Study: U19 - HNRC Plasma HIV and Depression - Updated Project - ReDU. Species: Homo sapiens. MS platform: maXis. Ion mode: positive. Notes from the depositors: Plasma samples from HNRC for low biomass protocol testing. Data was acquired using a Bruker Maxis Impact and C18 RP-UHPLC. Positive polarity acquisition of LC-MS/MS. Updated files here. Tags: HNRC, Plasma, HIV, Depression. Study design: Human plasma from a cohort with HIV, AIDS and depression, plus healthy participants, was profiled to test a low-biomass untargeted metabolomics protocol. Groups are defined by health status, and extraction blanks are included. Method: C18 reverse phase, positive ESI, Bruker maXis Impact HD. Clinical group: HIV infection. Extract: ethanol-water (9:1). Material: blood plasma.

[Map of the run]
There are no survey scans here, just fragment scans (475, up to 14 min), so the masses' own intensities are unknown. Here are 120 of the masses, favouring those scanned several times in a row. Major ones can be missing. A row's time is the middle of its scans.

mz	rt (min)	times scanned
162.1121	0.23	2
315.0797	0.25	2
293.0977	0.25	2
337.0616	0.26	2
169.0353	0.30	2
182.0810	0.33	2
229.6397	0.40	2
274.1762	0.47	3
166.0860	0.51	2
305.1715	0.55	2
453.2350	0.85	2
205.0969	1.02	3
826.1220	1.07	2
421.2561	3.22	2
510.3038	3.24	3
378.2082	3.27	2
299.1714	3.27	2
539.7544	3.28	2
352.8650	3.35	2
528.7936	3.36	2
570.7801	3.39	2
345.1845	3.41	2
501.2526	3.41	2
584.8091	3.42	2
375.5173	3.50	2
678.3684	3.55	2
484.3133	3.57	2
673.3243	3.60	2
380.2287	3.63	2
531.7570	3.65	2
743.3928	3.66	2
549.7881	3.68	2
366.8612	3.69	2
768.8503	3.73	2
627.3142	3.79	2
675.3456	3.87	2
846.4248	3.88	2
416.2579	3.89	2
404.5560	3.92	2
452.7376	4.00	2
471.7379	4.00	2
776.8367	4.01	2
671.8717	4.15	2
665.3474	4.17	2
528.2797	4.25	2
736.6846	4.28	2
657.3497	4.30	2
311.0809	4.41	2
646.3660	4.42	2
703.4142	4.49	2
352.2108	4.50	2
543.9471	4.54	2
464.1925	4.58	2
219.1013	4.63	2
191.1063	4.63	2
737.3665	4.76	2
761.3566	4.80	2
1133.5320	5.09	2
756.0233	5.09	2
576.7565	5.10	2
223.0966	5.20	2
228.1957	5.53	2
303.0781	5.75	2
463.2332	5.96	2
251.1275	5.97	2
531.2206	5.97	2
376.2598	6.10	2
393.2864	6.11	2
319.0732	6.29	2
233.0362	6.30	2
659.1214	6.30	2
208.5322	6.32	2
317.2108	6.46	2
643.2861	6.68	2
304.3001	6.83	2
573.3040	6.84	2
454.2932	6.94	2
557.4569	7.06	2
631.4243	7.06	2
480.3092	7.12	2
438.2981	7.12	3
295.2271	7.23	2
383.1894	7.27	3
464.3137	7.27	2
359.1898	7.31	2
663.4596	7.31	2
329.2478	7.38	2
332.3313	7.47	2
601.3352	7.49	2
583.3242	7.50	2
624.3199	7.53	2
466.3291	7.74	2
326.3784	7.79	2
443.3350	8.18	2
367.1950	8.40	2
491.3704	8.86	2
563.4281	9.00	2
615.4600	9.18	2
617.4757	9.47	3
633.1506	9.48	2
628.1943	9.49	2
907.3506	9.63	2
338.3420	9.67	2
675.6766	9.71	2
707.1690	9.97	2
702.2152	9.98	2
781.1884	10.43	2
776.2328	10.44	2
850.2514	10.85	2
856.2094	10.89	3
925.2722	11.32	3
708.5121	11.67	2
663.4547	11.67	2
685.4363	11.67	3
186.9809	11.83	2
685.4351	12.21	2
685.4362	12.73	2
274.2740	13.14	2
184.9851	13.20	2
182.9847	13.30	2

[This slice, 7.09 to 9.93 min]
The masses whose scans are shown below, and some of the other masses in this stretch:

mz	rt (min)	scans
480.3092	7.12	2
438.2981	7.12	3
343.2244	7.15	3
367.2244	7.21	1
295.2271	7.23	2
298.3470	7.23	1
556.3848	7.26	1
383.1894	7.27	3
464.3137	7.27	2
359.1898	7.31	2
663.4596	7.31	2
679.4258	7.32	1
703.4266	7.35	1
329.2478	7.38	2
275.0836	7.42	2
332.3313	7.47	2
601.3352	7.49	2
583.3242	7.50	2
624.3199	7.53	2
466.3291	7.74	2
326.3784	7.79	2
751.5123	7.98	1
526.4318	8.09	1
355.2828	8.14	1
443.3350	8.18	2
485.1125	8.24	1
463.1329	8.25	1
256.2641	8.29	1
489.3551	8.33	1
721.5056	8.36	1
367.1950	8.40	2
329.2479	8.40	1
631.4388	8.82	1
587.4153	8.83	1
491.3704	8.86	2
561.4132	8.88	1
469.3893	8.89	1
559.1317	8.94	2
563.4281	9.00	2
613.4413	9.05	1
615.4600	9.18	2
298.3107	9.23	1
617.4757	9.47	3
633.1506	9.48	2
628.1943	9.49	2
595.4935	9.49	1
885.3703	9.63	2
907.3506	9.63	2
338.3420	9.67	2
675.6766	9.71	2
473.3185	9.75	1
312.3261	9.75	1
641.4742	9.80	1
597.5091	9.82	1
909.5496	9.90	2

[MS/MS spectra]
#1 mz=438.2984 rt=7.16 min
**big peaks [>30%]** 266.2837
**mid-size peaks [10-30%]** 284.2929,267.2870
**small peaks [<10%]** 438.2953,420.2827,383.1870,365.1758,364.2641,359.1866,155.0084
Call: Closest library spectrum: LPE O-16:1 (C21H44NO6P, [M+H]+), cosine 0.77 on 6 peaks; too weak to name it.

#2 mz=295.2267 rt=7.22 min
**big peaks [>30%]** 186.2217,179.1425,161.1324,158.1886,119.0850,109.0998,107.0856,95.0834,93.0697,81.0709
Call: The ion is C18H31O3+.
Peak formulas, by exact mass:
  m/z 93.0697 C7H9+
  m/z 107.0856 C8H11+ (loss of C10H20O3)
  m/z 119.0850 C9H11+ (loss of C9H20O3)
  m/z 161.1324 C12H17+ (loss of C6H14O3)
  m/z 179.1425 C12H19O+ (loss of C6H12O2)

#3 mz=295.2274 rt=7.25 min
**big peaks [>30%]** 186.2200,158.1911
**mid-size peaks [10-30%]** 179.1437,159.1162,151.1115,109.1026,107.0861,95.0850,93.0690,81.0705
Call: Tentative composition C18H31O3+.

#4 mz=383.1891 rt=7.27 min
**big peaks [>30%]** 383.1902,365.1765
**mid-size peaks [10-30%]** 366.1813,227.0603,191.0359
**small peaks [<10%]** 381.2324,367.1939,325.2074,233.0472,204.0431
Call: Tentative composition C21H24FN4O2+.
Peak formulas, by exact mass:
  m/z 227.0603 C13H8FN2O+ (loss of C8H16N2O)
  m/z 233.0472 C10H6FN4O2+ (loss of C11H18)
  m/z 365.1765 C21H22FN4O+ (loss of H2O)
  m/z 383.1902 C21H24FN4O2+ (precursor)

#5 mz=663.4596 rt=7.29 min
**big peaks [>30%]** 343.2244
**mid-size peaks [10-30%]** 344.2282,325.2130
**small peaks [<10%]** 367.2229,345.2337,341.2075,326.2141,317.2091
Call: Tentative composition C40H64NaO6+. This scan alone may not settle the call.
Peak formulas, by exact mass:
  m/z 317.2091 C18H30NaO3+
  m/z 325.2130 C20H30NaO2+
  m/z 341.2075 C20H30NaO3+
  m/z 343.2244 C20H32NaO3+
  m/z 367.2229 C22H32NaO3+

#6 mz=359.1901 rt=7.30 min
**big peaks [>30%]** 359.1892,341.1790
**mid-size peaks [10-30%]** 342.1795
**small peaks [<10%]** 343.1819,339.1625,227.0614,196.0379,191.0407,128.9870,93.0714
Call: Neutral losses: H2O to 341.1790. Ranked ion formulas (unconfirmed): C19H27N4OS+, score 0.10.

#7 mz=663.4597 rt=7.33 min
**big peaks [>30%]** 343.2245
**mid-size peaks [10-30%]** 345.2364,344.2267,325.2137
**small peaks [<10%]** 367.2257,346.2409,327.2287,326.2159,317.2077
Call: Tentative composition C40H64NaO6+. This scan alone may not settle the call.
Peak formulas, by exact mass:
  m/z 317.2077 C18H30NaO3+
  m/z 325.2137 C20H30NaO2+
  m/z 343.2245 C20H32NaO3+

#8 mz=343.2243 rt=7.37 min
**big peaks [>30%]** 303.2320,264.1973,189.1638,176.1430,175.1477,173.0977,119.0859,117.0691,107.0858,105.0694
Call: Small ions: 119.0859 C9H11+, 117.0691 C9H9+, 107.0858 C8H11+, 105.0694 C8H9+.

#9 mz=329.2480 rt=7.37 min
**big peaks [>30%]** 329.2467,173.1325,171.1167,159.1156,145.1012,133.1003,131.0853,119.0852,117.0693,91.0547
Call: Probably FA 22:5;O, C22H34O3, as [M+H-H2O]+.
Peak formulas, by exact mass:
  m/z 91.0547 C7H7+
  m/z 117.0693 C9H9+
  m/z 119.0852 C9H11+
  m/z 131.0853 C10H11+ (loss of C12H22O2)
  m/z 133.1003 C10H13+ (loss of C12H20O2)
  m/z 145.1012 C11H13+ (loss of C11H20O2)
  m/z 171.1167 C13H15+ (loss of C9H18O2)
  m/z 173.1325 C13H17+ (loss of C9H16O2)
  m/z 329.2467 C22H33O2+ (precursor)

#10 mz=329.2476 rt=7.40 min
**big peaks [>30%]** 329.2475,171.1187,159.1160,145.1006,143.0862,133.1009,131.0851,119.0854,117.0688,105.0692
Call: Tentative composition C22H33O2+. This scan alone may not settle the call.
Peak formulas, by exact mass:
  m/z 105.0692 C8H9+
  m/z 117.0688 C9H9+
  m/z 119.0854 C9H11+
  m/z 131.0851 C10H11+ (loss of C12H22O2)
  m/z 133.1009 C10H13+ (loss of C12H20O2)
  m/z 143.0862 C11H11+ (loss of C11H22O2)
  m/z 145.1006 C11H13+ (loss of C11H20O2)
  m/z 159.1160 C12H15+ (loss of C10H18O2)
  m/z 329.2475 C22H33O2+ (precursor)

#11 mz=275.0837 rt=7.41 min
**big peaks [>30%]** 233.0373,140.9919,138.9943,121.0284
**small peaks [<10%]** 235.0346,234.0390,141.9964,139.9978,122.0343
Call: Tentatively (4-chlorophenyl)-(4-propan-2-yloxyphenyl)methanone, CC(C)Oc1ccc(C(=O)c2ccc(Cl)cc2)cc1 (C16H15ClO2, [M+H]+). Likely class: Benzene and substituted derivatives.
Peak formulas, by exact mass:
  m/z 121.0284 C7H5O2+ (loss of C9H11Cl)
  m/z 138.9943 C7H4ClO+ (loss of C9H12O)
Possible structures for C16H15ClO2 [M+H]+ (probability):
  (4-chlorophenyl)-(4-propan-2-yloxyphenyl)methanone, CC(C)Oc1ccc(C(=O)c2ccc(Cl)cc2)cc1 (0.55)
  (3-chlorophenyl)-(4-propan-2-yloxyphenyl)methanone, CC(C)Oc1ccc(C(=O)c2cccc(Cl)c2)cc1 (0.15)
  (2-chlorophenyl)-(4-propan-2-yloxyphenyl)methanone, CC(C)Oc1ccc(C(=O)c2ccccc2Cl)cc1 (0.12)
  none of these (0.18)

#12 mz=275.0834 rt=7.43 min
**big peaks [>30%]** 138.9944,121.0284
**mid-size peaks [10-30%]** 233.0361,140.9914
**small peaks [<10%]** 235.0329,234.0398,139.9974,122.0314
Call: Tentatively (4-chlorophenyl)-(4-propan-2-yloxyphenyl)methanone, CC(C)Oc1ccc(C(=O)c2ccc(Cl)cc2)cc1 (C16H15ClO2, [M+H]+). Likely class: Benzene and substituted derivatives.
Peak formulas, by exact mass:
  m/z 121.0284 C7H5O2+ (loss of C9H11Cl)
  m/z 138.9944 C7H4ClO+ (loss of C9H12O)
  m/z 233.0361 C13H10ClO2+ (loss of C3H6)
Possible structures for C16H15ClO2 [M+H]+ (probability):
  (4-chlorophenyl)-(4-propan-2-yloxyphenyl)methanone, CC(C)Oc1ccc(C(=O)c2ccc(Cl)cc2)cc1 (0.55)
  (3-chlorophenyl)-(4-propan-2-yloxyphenyl)methanone, CC(C)Oc1ccc(C(=O)c2cccc(Cl)c2)cc1 (0.15)
  (2-chlorophenyl)-(4-propan-2-yloxyphenyl)methanone, CC(C)Oc1ccc(C(=O)c2ccccc2Cl)cc1 (0.12)
  none of these (0.18)

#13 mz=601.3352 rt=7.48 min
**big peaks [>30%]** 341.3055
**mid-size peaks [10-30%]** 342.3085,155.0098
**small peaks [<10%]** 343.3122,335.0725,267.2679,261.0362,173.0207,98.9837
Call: Probably LPI 18:0, C27H53O12P, as [M+H]+.
Peak formulas, by exact mass:
  m/z 155.0098 C3H8O5P+
  m/z 341.3055 C21H41O3+

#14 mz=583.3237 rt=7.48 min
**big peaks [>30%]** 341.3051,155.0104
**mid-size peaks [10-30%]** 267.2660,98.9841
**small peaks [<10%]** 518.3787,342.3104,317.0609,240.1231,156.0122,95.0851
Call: Probably LPI 18:0, C27H53O12P, as [M+H-H2O]+.
Peak formulas, by exact mass:
  m/z 95.0851 C7H11+
  m/z 98.9841 H4O4P+
  m/z 155.0104 C3H8O5P+
  m/z 341.3051 C21H41O3+

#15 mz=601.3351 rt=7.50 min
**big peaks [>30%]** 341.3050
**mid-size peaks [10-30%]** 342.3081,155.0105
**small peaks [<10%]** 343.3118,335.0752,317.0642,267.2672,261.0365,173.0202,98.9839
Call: Probably LPI 18:0, C27H53O12P, as [M+H]+.
Peak formulas, by exact mass:
  m/z 155.0105 C3H8O5P+
  m/z 341.3050 C21H41O3+

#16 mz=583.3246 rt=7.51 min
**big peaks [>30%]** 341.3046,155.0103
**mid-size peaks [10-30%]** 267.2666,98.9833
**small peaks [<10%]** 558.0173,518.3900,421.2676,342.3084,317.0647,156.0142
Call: A weak lead: LPI 18:0, C27H53O12P, [M+H-H2O]+.
Peak formulas, by exact mass:
  m/z 98.9833 H4O4P+
  m/z 155.0103 C3H8O5P+
  m/z 341.3046 C21H41O3+

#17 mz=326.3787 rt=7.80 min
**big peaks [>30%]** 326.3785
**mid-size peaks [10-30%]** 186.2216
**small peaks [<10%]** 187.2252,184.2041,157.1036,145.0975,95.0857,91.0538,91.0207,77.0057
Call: Tentatively Didecyl-dimethylammonium, CCCCCCCCCC[N+](C)(C)CCCCCCCCCC or a related isomer (C22H48N, [M]+). Likely class: Organonitrogen compounds. This scan alone may not settle the call.
Peak formulas, by exact mass:
  m/z 186.2216 C12H28N+ (loss of C10H20)
  m/z 326.3785 C22H48N+ (precursor)

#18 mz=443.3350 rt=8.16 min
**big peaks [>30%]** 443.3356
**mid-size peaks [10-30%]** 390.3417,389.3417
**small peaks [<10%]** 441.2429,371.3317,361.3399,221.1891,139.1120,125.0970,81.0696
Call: Small ions: 139.1120 C9H15O+, 81.0696 C6H9+.

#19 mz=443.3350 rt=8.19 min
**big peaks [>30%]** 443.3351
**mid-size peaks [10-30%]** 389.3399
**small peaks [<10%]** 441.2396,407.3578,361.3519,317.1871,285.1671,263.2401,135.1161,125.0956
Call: Neutral losses: HCl to 407.3578. Small ions: 135.1161 C10H15+.

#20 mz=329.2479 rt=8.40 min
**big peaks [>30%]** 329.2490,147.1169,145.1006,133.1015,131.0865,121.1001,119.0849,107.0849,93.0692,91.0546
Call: The ion is C22H33O2+. Likely class: Fatty Acyls.
Peak formulas, by exact mass:
  m/z 91.0546 C7H7+
  m/z 93.0692 C7H9+
  m/z 107.0849 C8H11+
  m/z 119.0849 C9H11+
  m/z 121.1001 C9H13+
  m/z 133.1015 C10H13+ (loss of C12H20O2)
  m/z 145.1006 C11H13+ (loss of C11H20O2)
  m/z 147.1169 C11H15+ (loss of C11H18O2)
  m/z 329.2490 C22H33O2+ (precursor)

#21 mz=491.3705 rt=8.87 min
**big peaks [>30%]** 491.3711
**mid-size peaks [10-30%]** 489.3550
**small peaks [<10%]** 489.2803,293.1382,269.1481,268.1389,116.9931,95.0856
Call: Tentative composition C28H52NaO5+. This ion alone may not settle the call.

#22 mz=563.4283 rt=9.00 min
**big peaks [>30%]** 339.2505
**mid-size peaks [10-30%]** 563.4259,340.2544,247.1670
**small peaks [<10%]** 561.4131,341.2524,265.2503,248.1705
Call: Tentative composition C32H60NaO6+.
Peak formulas, by exact mass:
  m/z 247.1670 C14H24NaO2+
  m/z 339.2505 C18H36NaO4+
  m/z 563.4259 C32H60NaO6+ (precursor)

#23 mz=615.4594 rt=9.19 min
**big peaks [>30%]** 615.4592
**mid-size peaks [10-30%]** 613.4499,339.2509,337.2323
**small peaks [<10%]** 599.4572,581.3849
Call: Tentative composition C36H64NaO6+.

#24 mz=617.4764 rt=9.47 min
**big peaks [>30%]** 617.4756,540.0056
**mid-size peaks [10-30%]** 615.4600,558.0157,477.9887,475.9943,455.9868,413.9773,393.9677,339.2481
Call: Tentative composition C36H66NaO6+. This ion alone may not settle the call. Some main peaks are unassigned, so the spectrum may be mixed.

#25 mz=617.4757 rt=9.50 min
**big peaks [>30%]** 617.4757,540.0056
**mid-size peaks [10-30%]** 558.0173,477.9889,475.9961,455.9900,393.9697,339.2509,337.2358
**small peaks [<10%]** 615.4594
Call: Tentative composition C36H66NaO6+. This ion alone may not settle the call. Some main peaks are unassigned, so the spectrum may be mixed.

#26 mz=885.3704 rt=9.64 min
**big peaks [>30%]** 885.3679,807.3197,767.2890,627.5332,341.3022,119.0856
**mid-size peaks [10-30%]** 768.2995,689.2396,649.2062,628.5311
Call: Neutral losses: C6H6 to 807.3197. Small ions: 119.0856 C9H11+.

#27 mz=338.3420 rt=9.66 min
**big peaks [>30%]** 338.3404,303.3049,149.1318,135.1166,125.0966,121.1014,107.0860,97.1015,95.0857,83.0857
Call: C22H44NO+; most likely C22H43NO as [M+H]+. No structure assigned. Likely class: Fatty Acyls.
Peak formulas, by exact mass:
  m/z 83.0857 C6H11+
  m/z 95.0857 C7H11+
  m/z 97.1015 C7H13+
  m/z 107.0860 C8H11+
  m/z 121.1014 C9H13+
  m/z 125.0966 C8H13O+
  m/z 135.1166 C10H15+
  m/z 149.1318 C11H17+
  m/z 303.3049 C22H39+ (loss of H2O + NH3)
  m/z 338.3404 C22H44NO+ (precursor)

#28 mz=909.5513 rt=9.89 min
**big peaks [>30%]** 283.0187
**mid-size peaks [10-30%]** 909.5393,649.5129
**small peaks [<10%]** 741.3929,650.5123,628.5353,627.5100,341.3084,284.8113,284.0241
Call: A weak lead: PI 38:4, C47H83O13P, [M+Na]+.
Peak formulas, by exact mass:
  m/z 283.0187 C6H13NaO9P+
  m/z 741.3929 C36H63NaO12P+ (loss of C11H20O)
  m/z 909.5393 C47H83NaO13P+ (precursor)

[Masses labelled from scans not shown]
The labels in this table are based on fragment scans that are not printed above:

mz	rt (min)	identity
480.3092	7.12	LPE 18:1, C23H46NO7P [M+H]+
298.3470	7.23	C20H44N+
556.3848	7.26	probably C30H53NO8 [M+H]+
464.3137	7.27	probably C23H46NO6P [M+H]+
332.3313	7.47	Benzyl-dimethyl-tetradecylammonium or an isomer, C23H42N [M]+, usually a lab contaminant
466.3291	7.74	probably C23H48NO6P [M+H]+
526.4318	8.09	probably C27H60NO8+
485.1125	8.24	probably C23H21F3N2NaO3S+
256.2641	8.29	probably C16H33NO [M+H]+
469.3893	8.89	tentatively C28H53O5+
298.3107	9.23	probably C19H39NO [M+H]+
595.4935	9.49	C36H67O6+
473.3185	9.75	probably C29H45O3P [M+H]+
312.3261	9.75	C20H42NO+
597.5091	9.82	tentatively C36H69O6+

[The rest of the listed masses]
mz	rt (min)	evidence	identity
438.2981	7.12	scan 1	no label
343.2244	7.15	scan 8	no label
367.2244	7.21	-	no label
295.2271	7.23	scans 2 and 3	C18H31O3+
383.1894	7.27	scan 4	tentatively C21H24FN4O2+
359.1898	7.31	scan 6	no label
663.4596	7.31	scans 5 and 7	tentatively C40H64NaO6+
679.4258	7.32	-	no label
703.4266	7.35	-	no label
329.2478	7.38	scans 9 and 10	likely FA 22:5;O, C22H34O3 [M+H-H2O]+
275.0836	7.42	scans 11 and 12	tentatively (4-chlorophenyl)-(4-propan-2-yloxyphenyl)methanone, C16H15ClO2 [M+H]+
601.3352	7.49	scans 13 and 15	likely LPI 18:0, C27H53O12P [M+H]+
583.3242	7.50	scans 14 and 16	likely LPI 18:0, C27H53O12P [M+H-H2O]+
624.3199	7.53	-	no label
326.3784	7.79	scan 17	tentatively Didecyl-dimethylammonium or an isomer, C22H48N [M]+, usually a lab contaminant
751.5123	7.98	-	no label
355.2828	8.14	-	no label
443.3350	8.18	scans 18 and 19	no label
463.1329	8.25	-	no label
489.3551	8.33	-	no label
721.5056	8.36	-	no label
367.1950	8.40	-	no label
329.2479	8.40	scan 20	C22H33O2+
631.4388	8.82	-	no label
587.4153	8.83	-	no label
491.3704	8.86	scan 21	tentatively C28H52NaO5+
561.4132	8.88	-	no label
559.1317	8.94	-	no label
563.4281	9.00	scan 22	tentatively C32H60NaO6+
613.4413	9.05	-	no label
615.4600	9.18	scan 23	tentatively C36H64NaO6+
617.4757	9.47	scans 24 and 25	tentatively C36H66NaO6+ (the spectrum may be mixed)
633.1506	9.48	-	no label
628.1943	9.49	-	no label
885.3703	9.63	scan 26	no label
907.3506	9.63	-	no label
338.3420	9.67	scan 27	probably C22H43NO [M+H]+
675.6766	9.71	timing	probably [2M+H]+ of the molecule that gives 338.3420 (C22H43NO)
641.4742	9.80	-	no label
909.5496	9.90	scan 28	tentatively PI 38:4, C47H83O13P [M+Na]+

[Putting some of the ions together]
- At 9.67 min, 2 masses probably come from one molecule, C22H43NO: 338.3420 [M+H]+ and 675.6766 [2M+H]+.